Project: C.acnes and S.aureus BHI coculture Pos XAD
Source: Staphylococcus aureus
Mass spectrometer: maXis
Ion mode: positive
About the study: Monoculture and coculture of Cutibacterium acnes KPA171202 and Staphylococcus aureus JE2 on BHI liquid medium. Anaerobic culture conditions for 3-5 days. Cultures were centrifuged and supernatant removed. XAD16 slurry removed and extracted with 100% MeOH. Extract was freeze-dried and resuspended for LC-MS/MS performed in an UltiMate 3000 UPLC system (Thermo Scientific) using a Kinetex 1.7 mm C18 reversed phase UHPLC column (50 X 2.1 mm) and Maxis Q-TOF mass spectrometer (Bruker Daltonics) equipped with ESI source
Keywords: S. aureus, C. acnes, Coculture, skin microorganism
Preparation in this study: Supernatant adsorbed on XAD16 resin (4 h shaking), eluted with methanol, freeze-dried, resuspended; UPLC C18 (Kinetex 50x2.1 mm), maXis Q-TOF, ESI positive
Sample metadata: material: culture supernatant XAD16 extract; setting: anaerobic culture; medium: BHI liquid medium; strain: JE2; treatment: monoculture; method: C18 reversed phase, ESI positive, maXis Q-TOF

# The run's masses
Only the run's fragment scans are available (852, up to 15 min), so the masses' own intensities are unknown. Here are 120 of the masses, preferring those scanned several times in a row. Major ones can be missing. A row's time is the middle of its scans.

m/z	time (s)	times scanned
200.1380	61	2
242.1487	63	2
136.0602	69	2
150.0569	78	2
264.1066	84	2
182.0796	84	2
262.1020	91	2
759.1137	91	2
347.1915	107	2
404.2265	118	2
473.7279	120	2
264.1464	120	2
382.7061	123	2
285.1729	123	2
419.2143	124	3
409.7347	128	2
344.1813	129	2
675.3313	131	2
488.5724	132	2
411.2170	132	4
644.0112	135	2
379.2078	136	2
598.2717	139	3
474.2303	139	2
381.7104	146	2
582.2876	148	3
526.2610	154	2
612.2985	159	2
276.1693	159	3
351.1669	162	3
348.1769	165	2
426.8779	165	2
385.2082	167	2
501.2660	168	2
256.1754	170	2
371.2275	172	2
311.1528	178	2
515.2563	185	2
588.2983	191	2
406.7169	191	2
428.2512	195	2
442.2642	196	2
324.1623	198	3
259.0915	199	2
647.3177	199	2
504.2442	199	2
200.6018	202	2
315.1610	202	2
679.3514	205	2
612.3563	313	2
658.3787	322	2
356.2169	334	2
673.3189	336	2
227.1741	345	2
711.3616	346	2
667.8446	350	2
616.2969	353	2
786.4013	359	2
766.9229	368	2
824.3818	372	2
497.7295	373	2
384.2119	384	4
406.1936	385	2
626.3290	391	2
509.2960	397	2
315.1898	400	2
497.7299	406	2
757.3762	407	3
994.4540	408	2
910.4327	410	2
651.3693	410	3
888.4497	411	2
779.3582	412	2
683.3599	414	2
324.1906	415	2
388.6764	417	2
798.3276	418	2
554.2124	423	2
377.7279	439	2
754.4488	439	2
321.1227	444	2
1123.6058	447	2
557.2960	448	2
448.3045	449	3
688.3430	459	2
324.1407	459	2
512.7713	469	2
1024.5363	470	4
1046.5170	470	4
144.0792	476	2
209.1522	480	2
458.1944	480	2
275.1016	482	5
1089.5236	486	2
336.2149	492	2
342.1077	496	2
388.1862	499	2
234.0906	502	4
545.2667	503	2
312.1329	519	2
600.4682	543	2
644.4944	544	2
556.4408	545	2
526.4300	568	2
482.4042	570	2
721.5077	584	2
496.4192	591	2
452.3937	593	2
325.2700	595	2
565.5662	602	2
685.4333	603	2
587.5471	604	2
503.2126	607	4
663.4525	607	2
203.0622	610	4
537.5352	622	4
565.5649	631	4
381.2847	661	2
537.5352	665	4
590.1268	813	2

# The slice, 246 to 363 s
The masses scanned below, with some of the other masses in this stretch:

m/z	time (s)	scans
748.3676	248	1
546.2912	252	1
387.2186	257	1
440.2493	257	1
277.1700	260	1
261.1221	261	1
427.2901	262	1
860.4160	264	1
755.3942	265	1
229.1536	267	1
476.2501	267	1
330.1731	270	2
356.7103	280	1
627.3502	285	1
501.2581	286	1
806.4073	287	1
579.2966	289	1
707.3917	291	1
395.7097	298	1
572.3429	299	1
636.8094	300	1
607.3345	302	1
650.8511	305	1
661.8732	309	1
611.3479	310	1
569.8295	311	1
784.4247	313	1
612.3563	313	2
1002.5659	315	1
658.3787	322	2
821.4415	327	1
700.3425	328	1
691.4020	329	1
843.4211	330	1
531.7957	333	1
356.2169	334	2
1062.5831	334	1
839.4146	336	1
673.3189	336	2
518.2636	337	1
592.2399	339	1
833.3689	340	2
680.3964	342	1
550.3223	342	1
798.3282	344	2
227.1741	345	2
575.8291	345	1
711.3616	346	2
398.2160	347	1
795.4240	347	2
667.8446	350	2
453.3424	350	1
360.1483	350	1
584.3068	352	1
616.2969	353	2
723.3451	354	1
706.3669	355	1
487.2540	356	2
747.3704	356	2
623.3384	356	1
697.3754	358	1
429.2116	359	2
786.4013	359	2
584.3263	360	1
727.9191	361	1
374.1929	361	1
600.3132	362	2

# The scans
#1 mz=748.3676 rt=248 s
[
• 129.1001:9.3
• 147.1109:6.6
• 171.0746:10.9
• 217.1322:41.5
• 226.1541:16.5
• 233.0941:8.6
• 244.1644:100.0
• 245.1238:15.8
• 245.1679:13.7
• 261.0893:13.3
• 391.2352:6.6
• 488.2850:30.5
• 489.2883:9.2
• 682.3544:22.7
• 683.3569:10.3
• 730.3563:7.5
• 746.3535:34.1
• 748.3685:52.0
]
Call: [M+H]+ of C35H53N7O9S; probably CSCCC(NC(=O)C(N)CCC(=O)O)C(=O)N1CCCC1C(=O)NC(Cc1ccccc1)C(=O)N1CCCC1C(=O)NC(CCCCN)C(=O)O or a near isomer.
Assigned peaks: 748.3685 = C35H54N7O9S+ precursor; 730.3563 = C35H52N7O8S+ loss of H2O; 217.1322 = C13H17N2O+; 171.0746 = C7H11N2O3+; 147.1109 = C6H15N2O2+; 129.1001 = C6H13N2O+

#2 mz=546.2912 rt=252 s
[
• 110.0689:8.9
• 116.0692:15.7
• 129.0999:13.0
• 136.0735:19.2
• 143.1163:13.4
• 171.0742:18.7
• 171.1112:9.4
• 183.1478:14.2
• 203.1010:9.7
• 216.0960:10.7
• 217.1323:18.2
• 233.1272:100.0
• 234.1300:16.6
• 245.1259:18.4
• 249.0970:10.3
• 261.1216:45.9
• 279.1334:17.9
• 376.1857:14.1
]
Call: Tentatively CC(N)C(=O)NC(C(=O)N1CCCC1C(=O)NC(Cc1ccc(O)cc1)C(=O)N1CCCC1C(=O)O)C(C)C or a related isomer (C27H39N5O7, [M+H]+).
Assigned peaks: 261.1216 = C14H17N2O3+; 245.1259 = C14H17N2O2+; 233.1272 = C13H17N2O2+; 217.1323 = C13H17N2O+; 216.0960 = C8H14N3O4+; 203.1010 = C8H15N2O4+; 183.1478 = C10H19N2O+; 171.1112 = C8H15N2O2+; 171.0742 = C7H11N2O3+; 143.1163 = C7H15N2O+; 136.0735 = C8H10NO+; 116.0692 = C5H10NO2+

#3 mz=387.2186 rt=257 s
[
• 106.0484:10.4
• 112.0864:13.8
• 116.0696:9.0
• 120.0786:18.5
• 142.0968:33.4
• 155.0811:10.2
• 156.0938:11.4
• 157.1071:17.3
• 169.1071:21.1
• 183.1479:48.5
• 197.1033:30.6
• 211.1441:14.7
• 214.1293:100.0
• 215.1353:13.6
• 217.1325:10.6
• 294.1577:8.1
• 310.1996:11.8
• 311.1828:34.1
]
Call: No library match. Formula: undetermined. By mass alone: 116.0696 C5H10NO2+, 106.0484 C3H8NO3+.

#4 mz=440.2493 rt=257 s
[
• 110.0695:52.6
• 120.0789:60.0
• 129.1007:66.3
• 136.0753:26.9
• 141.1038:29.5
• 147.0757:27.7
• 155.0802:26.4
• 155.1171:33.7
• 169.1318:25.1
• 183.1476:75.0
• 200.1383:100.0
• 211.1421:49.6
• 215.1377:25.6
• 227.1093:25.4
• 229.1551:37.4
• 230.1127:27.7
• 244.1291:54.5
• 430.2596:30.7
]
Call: Ion formula probably C20H34N5O6+.
Assigned peaks: 215.1377 = C10H19N2O3+; 211.1421 = C11H19N2O2+; 200.1383 = C9H18N3O2+; 183.1476 = C10H19N2O+; 169.1318 = C9H17N2O+; 155.1171 = C8H15N2O+; 155.0802 = C7H11N2O2+; 147.0757 = C5H11N2O3+; 136.0753 = C8H10NO+; 129.1007 = C6H13N2O+; 120.0789 = C8H10N+; 110.0695 = C5H8N3+

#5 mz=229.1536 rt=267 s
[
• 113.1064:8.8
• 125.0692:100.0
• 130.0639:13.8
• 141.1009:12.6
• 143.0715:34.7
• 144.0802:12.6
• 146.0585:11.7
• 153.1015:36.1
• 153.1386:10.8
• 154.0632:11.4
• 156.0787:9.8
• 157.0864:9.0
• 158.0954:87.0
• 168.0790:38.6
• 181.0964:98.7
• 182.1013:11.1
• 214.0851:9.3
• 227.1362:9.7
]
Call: Ion formula probably C11H21N2O3+. This spectrum alone may not be enough to confirm it.
Assigned peaks: 181.0964 = C9H13N2O2+; 158.0954 = C11H12N+; 153.1015 = C8H13N2O+ loss of C3H8O2; 144.0802 = C10H10N+; 143.0715 = C10H9N+•; 141.1009 = C7H13N2O+ loss of C4H8O2; 130.0639 = C9H8N+; 125.0692 = C6H9N2O+; 113.1064 = C6H13N2+

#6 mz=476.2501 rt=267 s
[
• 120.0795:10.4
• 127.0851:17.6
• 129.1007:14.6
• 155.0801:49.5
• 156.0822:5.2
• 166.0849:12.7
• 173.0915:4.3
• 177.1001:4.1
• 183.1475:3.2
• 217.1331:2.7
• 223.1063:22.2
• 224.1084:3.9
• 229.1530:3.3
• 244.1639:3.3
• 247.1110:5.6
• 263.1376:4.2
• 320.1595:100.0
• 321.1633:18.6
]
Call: Likely formula C23H33N5O6 ([M+H]+, ion C23H34N5O6+).
Candidates for C23H33N5O6 [M+H]+, with the chance of each: CC(C)C(NC(=O)CN)C(=O)N1CCCC1C(=O)NCC(=O)NC(Cc1ccccc1)C(=O)O (in silico), p=11%; something else, p=89%
Assigned peaks: 263.1376 = C14H19N2O3+; 247.1110 = C18H15O+; 223.1063 = C11H15N2O3+; 177.1001 = C10H13N2O+; 173.0915 = C7H13N2O3+; 166.0849 = C9H12NO2+; 155.0801 = C7H11N2O2+; 129.1007 = C6H13N2O+; 127.0851 = C6H11N2O+; 120.0795 = C8H10N+

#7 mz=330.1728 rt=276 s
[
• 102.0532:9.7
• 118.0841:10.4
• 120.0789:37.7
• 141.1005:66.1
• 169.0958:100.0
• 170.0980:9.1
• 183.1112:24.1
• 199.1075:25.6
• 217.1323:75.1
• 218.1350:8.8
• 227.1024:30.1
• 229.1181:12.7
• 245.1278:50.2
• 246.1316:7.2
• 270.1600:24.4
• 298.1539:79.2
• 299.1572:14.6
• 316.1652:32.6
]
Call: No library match. Formula: undetermined. By mass alone: 118.0841 C5H12NO2+, 102.0532 C4H8NO2+.

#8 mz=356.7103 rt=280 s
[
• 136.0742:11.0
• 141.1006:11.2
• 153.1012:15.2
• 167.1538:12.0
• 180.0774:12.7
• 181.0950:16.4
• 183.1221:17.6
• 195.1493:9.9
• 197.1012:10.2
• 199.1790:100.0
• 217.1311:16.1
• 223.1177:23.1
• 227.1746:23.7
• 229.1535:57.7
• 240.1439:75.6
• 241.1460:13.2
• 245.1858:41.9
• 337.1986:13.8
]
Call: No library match. Formula: undetermined.

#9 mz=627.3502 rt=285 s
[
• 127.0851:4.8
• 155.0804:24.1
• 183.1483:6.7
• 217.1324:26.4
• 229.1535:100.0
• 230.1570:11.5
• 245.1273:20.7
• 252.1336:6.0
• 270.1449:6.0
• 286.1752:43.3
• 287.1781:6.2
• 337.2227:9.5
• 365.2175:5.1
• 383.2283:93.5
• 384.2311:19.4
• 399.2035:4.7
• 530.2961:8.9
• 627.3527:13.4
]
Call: [M+H]+ of C32H46N6O7; probably Isoleucine, L-prolyl-phenylalanyl-prolylglycyl-prolyl-, CCC(C)C(NC(=O)C1CCCN1C(=O)CNC(=O)C1CCCN1C(=O)C(Cc1ccccc1)NC(=O)C1CCCN1)C(=O)O or a near isomer.
Assigned peaks: 383.2283 = C23H31N2O3+; 245.1273 = C14H17N2O2+; 229.1535 = C11H21N2O3+; 217.1324 = C13H17N2O+; 183.1483 = C10H19N2O+; 155.0804 = C7H11N2O2+; 127.0851 = C6H11N2O+

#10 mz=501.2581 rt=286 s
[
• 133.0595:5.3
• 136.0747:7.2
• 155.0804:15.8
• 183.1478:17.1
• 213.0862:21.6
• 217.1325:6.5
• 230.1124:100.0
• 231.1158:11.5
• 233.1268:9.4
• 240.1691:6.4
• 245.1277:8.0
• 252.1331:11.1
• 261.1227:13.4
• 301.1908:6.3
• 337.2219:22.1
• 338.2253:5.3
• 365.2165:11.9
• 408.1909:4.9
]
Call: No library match. Formula candidates: C27H37N2O7+ 0.18.

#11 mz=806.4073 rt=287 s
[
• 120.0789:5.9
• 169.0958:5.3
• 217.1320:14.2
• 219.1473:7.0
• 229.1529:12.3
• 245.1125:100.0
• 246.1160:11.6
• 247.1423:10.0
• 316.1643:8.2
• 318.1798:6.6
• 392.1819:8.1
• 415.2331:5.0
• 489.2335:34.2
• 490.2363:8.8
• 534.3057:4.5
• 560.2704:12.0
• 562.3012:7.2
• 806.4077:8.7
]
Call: Tentatively CC(NC(=O)C(NC(=O)C(N)Cc1ccccc1)C(C)C)C(=O)N1CCCC1C(=O)NC(Cc1ccccc1)C(=O)N1CCCC1C(=O)NC(CCC(=O)O)C(=O)O or a related isomer (C41H55N7O10, [M+H]+).
Assigned peaks: 806.4077 = C41H56N7O10+ precursor; 560.2704 = C32H38N3O6+; 489.2335 = C29H33N2O5+; 247.1423 = C14H19N2O2+; 229.1529 = C11H21N2O3+; 219.1473 = C13H19N2O+; 217.1320 = C13H17N2O+; 169.0958 = C8H13N2O2+; 120.0789 = C8H10N+

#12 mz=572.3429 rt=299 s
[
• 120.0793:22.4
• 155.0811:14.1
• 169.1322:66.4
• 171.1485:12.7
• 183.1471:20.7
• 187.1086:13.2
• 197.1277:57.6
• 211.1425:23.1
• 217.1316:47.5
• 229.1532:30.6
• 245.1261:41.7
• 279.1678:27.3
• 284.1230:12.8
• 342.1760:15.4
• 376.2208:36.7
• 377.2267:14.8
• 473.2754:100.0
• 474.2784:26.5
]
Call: Tentatively CC(C)CC(NC(=O)C(Cc1ccccc1)NC(=O)C1CCCN1C(=O)C1CCCN1C(=O)C(N)C(C)C)C(=O)O or a related isomer (C30H45N5O6, [M+H]+).
Candidates for C30H45N5O6 [M+H]+, with the chance of each: CC(C)CC(NC(=O)C(Cc1ccccc1)NC(=O)C1CCCN1C(=O)C1CCCN1C(=O)C(N)C(C)C)C(=O)O, p=30%; CCC(C)C(NC(=O)C(Cc1ccccc1)NC(=O)C1CCCN1C(=O)C1CCCN1C(=O)C(N)C(C)C)C(=O)O (in silico), p=3%; something else, p=67%
Assigned peaks: 376.2208 = C20H30N3O4+; 279.1678 = C15H23N2O3+; 245.1261 = C14H17N2O2+; 229.1532 = C11H21N2O3+; 217.1316 = C13H17N2O+; 211.1425 = C11H19N2O2+; 197.1277 = C10H17N2O2+; 187.1086 = C11H13N3+•; 183.1471 = C10H19N2O+; 171.1485 = C9H19N2O+; 169.1322 = C9H17N2O+; 155.0811 = C7H11N2O2+; 120.0793 = C8H10N+

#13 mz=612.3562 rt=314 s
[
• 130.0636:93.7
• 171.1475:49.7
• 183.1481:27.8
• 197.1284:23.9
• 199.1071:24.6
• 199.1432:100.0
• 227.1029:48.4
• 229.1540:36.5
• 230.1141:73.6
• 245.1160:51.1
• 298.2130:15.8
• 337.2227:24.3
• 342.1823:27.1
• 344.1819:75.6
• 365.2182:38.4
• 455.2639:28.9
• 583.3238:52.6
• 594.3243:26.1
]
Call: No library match. Formula: undetermined. By mass alone: 130.0636 C9H8N+. Often a marker: 130.0636 (indole methylene); isomers are possible.

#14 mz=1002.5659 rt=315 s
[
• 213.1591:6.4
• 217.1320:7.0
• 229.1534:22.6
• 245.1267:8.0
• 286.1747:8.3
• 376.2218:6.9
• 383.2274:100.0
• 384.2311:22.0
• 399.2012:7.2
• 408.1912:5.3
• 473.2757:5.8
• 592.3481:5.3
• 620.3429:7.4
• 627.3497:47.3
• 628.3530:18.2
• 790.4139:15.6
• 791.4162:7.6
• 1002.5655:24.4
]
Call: Likely formula C52H75N9O11 ([M+H]+, ion C52H76N9O11+).
Assigned peaks: 1002.5655 = C52H76N9O11+ precursor; 245.1267 = C14H17N2O2+; 229.1534 = C11H21N2O3+; 217.1320 = C13H17N2O+; 213.1591 = C11H21N2O2+

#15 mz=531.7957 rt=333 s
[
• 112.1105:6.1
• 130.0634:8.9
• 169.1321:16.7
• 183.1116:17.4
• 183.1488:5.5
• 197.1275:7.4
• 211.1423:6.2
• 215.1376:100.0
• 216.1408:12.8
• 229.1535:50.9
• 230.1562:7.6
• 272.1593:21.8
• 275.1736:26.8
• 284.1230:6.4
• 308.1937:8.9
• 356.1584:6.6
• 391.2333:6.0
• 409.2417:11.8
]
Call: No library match. Formula: undetermined. By mass alone: 130.0634 C9H8N+, 112.1105 C7H14N+.

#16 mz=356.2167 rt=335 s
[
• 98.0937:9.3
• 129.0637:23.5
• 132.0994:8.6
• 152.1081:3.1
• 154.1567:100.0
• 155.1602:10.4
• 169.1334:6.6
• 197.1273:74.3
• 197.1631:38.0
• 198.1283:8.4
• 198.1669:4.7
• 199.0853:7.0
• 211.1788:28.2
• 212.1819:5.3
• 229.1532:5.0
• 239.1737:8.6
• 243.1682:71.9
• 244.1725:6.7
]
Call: Ion formula probably C17H30N3O5+.
Assigned peaks: 243.1682 = C12H23N2O3+; 239.1737 = C13H23N2O2+; 229.1532 = C11H21N2O3+; 211.1788 = C12H23N2O+; 197.1631 = C11H21N2O+; 197.1273 = C10H17N2O2+; 154.1567 = C10H20N+; 129.0637 = C5H9N2O2+

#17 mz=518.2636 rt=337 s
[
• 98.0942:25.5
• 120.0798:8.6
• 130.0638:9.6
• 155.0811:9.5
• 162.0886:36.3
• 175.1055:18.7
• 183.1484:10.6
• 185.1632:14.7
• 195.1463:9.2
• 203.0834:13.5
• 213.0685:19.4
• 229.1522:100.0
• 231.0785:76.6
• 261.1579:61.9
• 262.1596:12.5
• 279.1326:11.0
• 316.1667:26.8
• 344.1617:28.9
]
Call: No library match. Formula: undetermined. By mass alone: 130.0638 C9H8N+, 120.0798 C8H10N+.

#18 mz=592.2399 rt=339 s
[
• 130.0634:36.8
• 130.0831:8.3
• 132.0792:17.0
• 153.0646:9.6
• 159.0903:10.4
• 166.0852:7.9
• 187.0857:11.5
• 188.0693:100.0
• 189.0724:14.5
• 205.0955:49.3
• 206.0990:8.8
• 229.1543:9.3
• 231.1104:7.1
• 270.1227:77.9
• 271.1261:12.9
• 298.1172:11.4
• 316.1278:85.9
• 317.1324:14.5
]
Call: Ion formula probably C30H34N5O8+.
Candidates, with the chance of each: O=C(O)CCC(NC(=O)C(Cc1c[nH]c2ccccc12)NC(=O)C1CCC(=O)N1)C(=O)NC(Cc1ccccc1)C(=O)O as [M+H]+ (in silico), p=6%; NC(CCC(=O)O)C(=O)NC(Cc1c[nH]c2ccccc12)C(=O)NC(CCC(=O)O)C(=O)NC(Cc1ccccc1)C(=O)O as [M+H-H2O]+ (in silico), p=4%; something else, p=90%
Assigned peaks: 231.1104 = C13H15N2O2+; 205.0955 = C11H13N2O2+; 188.0693 = C11H10NO2+; 187.0857 = C11H11N2O+; 166.0852 = C9H12NO2+; 159.0903 = C10H11N2+; 153.0646 = C7H9N2O2+; 132.0792 = C9H10N+; 130.0634 = C9H8N+

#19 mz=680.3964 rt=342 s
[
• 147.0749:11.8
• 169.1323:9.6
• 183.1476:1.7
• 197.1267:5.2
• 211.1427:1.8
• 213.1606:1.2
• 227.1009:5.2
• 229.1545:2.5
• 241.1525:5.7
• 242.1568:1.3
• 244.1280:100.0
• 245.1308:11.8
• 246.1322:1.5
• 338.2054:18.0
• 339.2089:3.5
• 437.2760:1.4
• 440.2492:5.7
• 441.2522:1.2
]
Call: Likely formula C32H53N7O9 ([M+H]+, ion C32H54N7O9+).
Assigned peaks: 241.1525 = C12H21N2O3+; 197.1267 = C10H17N2O2+; 169.1323 = C9H17N2O+; 147.0749 = C5H11N2O3+

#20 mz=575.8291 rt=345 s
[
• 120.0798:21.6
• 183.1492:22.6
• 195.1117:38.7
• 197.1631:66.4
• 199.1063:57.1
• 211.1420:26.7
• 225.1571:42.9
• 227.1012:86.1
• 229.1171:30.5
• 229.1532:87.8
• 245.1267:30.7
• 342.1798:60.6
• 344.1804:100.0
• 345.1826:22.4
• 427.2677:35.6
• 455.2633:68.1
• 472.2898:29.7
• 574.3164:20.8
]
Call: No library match. Formula: undetermined. By mass alone: 120.0798 C8H10N+. Often a marker: 120.0798 (phenylalanine immonium); isomers are possible.

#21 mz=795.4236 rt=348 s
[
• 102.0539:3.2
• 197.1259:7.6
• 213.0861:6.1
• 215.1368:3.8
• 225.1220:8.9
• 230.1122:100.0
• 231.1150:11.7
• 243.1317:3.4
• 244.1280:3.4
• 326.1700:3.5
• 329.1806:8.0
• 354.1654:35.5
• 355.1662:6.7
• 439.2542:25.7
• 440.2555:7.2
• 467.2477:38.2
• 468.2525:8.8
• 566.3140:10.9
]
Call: Likely formula C36H58N8O12 ([M+H]+, ion C36H59N8O12+).
Candidates for C36H58N8O12 [M+H]+, with the chance of each: CCC(C)C(NC(=O)C(CCC(=O)O)NC(=O)C(CC(C)C)NC(=O)C1CCC(=O)N1)C(=O)NC(C(=O)N1CCCC1C(=O)NC(CC(N)=O)C(=O)O)C(C)C (in silico), p=8%; CCC(C)C(NC(=O)C1CCC(=O)N1)C(=O)NC(CCC(=O)O)C(=O)NC(C(=O)NC(C(=O)N1CCCC1C(=O)NC(CC(N)=O)C(=O)O)C(C)C)C(C)CC (in silico), p=3%; something else, p=89%
Assigned peaks: 225.1220 = C11H17N2O3+; 197.1259 = C10H17N2O2+

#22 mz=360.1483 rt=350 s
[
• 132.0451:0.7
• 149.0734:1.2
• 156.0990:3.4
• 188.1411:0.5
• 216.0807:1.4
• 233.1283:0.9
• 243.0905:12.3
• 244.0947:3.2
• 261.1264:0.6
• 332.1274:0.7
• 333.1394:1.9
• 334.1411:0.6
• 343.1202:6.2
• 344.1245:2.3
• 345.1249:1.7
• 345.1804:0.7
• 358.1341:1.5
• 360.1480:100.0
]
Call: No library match. Formula: undetermined. Mass differences fit NH3 to 343.1202.

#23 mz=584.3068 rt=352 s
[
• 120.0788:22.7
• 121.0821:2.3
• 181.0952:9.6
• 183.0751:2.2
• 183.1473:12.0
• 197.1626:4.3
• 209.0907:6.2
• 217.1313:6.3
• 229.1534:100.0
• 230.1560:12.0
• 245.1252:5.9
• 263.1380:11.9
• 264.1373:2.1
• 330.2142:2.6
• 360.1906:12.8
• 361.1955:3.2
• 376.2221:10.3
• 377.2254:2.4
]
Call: Likely formula C30H41N5O7 ([M+H]+, ion C30H42N5O7+).
Assigned peaks: 263.1380 = C14H19N2O3+; 245.1252 = C14H17N2O2+; 229.1534 = C11H21N2O3+; 217.1313 = C13H17N2O+; 209.0907 = C10H13N2O3+; 197.1626 = C11H21N2O+; 183.1473 = C10H19N2O+; 181.0952 = C9H13N2O2+; 120.0788 = C8H10N+

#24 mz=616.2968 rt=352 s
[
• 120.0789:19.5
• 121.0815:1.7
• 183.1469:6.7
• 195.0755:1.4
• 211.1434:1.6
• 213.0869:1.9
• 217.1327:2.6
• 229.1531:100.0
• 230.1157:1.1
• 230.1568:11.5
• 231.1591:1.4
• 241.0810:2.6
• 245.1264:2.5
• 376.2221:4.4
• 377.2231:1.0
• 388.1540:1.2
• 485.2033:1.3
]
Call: Likely formula C30H41N5O9 ([M+H]+, ion C30H42N5O9+).
Candidates for C30H41N5O9 [M+H]+, with the chance of each: CCC(C)C(NC(=O)C1CCCN1C(=O)C(Cc1ccccc1)NC(=O)C(CCC(=O)O)NC(=O)C1CCC(=O)N1)C(=O)O (in silico), p=7%; CC(C)CC(NC(=O)C1CCCN1C(=O)C(Cc1ccccc1)NC(=O)C(CCC(=O)O)NC(=O)C1CCC(=O)N1)C(=O)O (in silico), p=4%; something else, p=89%
Assigned peaks: 229.1531 = C11H21N2O3+; 183.1469 = C10H19N2O+; 120.0789 = C8H10N+

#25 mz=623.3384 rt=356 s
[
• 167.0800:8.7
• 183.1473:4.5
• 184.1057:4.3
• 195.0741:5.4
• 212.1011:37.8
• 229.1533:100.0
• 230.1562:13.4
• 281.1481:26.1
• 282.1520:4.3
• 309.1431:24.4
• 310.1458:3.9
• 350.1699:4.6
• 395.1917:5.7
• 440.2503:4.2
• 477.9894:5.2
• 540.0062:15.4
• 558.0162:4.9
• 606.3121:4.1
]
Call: Ion formula probably C29H47N6O9+.
Assigned peaks: 440.2503 = C25H34N3O4+; 229.1533 = C11H21N2O3+; 212.1011 = C9H14N3O3+; 195.0741 = C9H11N2O3+; 184.1057 = C8H14N3O2+; 183.1473 = C10H19N2O+; 167.0800 = C8H11N2O2+

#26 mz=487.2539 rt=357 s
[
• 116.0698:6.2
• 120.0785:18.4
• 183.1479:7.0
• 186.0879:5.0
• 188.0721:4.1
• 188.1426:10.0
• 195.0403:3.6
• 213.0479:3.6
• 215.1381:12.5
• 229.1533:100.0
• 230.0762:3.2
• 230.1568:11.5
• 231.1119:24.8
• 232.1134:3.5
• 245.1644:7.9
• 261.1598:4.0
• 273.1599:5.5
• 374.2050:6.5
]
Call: Likely formula C25H34N4O6 ([M+H]+, ion C25H35N4O6+).
Assigned peaks: 374.2050 = C20H28N3O4+; 273.1599 = C21H21+; 261.1598 = C20H21+; 231.1119 = C13H15N2O2+; 229.1533 = C11H21N2O3+; 215.1381 = C10H19N2O3+; 188.1426 = C13H18N+; 183.1479 = C10H19N2O+; 116.0698 = C5H10NO2+

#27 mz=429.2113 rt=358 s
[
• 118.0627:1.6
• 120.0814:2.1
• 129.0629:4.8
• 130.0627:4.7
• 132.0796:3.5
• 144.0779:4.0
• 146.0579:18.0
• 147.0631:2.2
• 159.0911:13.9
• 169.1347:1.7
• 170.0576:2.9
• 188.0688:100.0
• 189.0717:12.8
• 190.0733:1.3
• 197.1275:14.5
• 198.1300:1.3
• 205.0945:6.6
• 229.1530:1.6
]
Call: Likely formula C22H28N4O5 ([M+H]+, ion C22H29N4O5+).
Assigned peaks: 205.0945 = C11H13N2O2+; 197.1275 = C10H17N2O2+; 188.0688 = C11H10NO2+; 159.0911 = C10H11N2+; 146.0579 = C9H8NO+

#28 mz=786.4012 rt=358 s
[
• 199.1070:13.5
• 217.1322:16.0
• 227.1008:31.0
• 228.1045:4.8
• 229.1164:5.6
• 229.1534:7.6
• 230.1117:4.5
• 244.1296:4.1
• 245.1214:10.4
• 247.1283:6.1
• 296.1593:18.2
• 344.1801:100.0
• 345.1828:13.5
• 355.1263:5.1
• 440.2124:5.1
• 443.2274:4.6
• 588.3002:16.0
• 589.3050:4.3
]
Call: Likely formula C38H55N7O11 ([M+H]+, ion C38H56N7O11+).
Assigned peaks: 245.1214 = C9H17N4O4+; 229.1534 = C11H21N2O3+; 217.1322 = C13H17N2O+; 199.1070 = C9H15N2O3+

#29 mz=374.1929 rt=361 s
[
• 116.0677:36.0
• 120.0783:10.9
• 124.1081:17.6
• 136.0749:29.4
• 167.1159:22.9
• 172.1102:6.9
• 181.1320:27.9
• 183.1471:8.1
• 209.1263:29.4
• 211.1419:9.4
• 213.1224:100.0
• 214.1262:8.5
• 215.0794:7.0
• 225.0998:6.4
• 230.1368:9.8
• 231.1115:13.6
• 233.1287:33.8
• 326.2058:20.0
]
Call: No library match. Formula: undetermined. By mass alone: 172.1102 C12H14N+, 136.0749 C8H10NO+. Often a marker: 136.0749 (tyrosine immonium); isomers are possible.

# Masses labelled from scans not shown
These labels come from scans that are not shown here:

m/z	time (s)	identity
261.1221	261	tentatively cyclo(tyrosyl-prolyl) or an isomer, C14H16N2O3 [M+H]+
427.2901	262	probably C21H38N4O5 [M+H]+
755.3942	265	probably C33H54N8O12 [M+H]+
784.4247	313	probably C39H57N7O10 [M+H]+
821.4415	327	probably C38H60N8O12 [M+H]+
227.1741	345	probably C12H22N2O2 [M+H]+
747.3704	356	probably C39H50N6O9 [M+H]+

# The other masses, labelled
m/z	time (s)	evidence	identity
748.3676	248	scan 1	likely CSCCC(NC(=O)C(N)CCC(=O)O)C(=O)N1CCCC1C(=O)NC(Cc1ccccc1)C(=O)N1CCCC1C(=O)NC(CCCCN)C(=O)O or an isomer, C35H53N7O9S [M+H]+
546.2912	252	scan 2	tentatively CC(N)C(=O)NC(C(=O)N1CCCC1C(=O)NC(Cc1ccc(O)cc1)C(=O)N1CCCC1C(=O)O)C(C)C or an isomer, C27H39N5O7 [M+H]+
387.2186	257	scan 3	no label
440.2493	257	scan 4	tentatively C20H34N5O6+
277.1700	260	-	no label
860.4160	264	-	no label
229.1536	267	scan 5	tentatively C11H21N2O3+
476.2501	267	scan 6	probably C23H33N5O6 [M+H]+
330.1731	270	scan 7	no label
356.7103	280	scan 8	no label
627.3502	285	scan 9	likely Isoleucine, L-prolyl-phenylalanyl-prolylglycyl-prolyl- or an isomer, C32H46N6O7 [M+H]+
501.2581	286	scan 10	no label
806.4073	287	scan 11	tentatively CC(NC(=O)C(NC(=O)C(N)Cc1ccccc1)C(C)C)C(=O)N1CCCC1C(=O)NC(Cc1ccccc1)C(=O)N1CCCC1C(=O)NC(CCC(=O)O)C(=O)O or an isomer, C41H55N7O10 [M+H]+
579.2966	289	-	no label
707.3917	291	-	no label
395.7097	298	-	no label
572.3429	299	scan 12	tentatively CC(C)CC(NC(=O)C(Cc1ccccc1)NC(=O)C1CCCN1C(=O)C1CCCN1C(=O)C(N)C(C)C)C(=O)O or an isomer, C30H45N5O6 [M+H]+
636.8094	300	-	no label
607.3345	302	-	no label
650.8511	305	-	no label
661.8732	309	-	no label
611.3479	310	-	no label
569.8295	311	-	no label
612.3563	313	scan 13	no label
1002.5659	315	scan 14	probably C52H75N9O11 [M+H]+
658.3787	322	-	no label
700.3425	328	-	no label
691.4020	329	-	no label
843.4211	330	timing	probably [M+Na]+ of the molecule that gives 821.4415 (C38H60N8O12)
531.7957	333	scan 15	no label
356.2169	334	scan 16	tentatively C17H30N3O5+
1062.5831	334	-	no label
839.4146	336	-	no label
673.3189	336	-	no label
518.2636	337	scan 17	no label
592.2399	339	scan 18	tentatively C30H34N5O8+
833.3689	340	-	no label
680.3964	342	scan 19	probably C32H53N7O9 [M+H]+
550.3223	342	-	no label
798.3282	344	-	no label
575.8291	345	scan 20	no label
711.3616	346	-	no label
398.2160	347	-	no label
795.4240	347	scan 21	probably C36H58N8O12 [M+H]+
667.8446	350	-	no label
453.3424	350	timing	probably [2M+H]+ of the molecule that gives 227.1741 (C12H22N2O2)
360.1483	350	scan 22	no label
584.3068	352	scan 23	probably C30H41N5O7 [M+H]+
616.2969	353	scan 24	probably C30H41N5O9 [M+H]+
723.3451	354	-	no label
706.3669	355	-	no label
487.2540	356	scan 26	probably C25H34N4O6 [M+H]+
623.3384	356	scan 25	tentatively C29H47N6O9+
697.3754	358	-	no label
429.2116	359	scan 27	probably C22H28N4O5 [M+H]+
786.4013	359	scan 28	probably C38H55N7O11 [M+H]+
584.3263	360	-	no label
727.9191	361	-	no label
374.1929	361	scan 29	no label
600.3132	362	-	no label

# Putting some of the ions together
- At 327 s, 2 masses probably come from one molecule, C38H60N8O12: 821.4415 [M+H]+ and 843.4211 [M+Na]+.
- At 345 s, 2 masses probably come from one molecule, C12H22N2O2: 227.1741 [M+H]+ and 453.3424 [2M+H]+.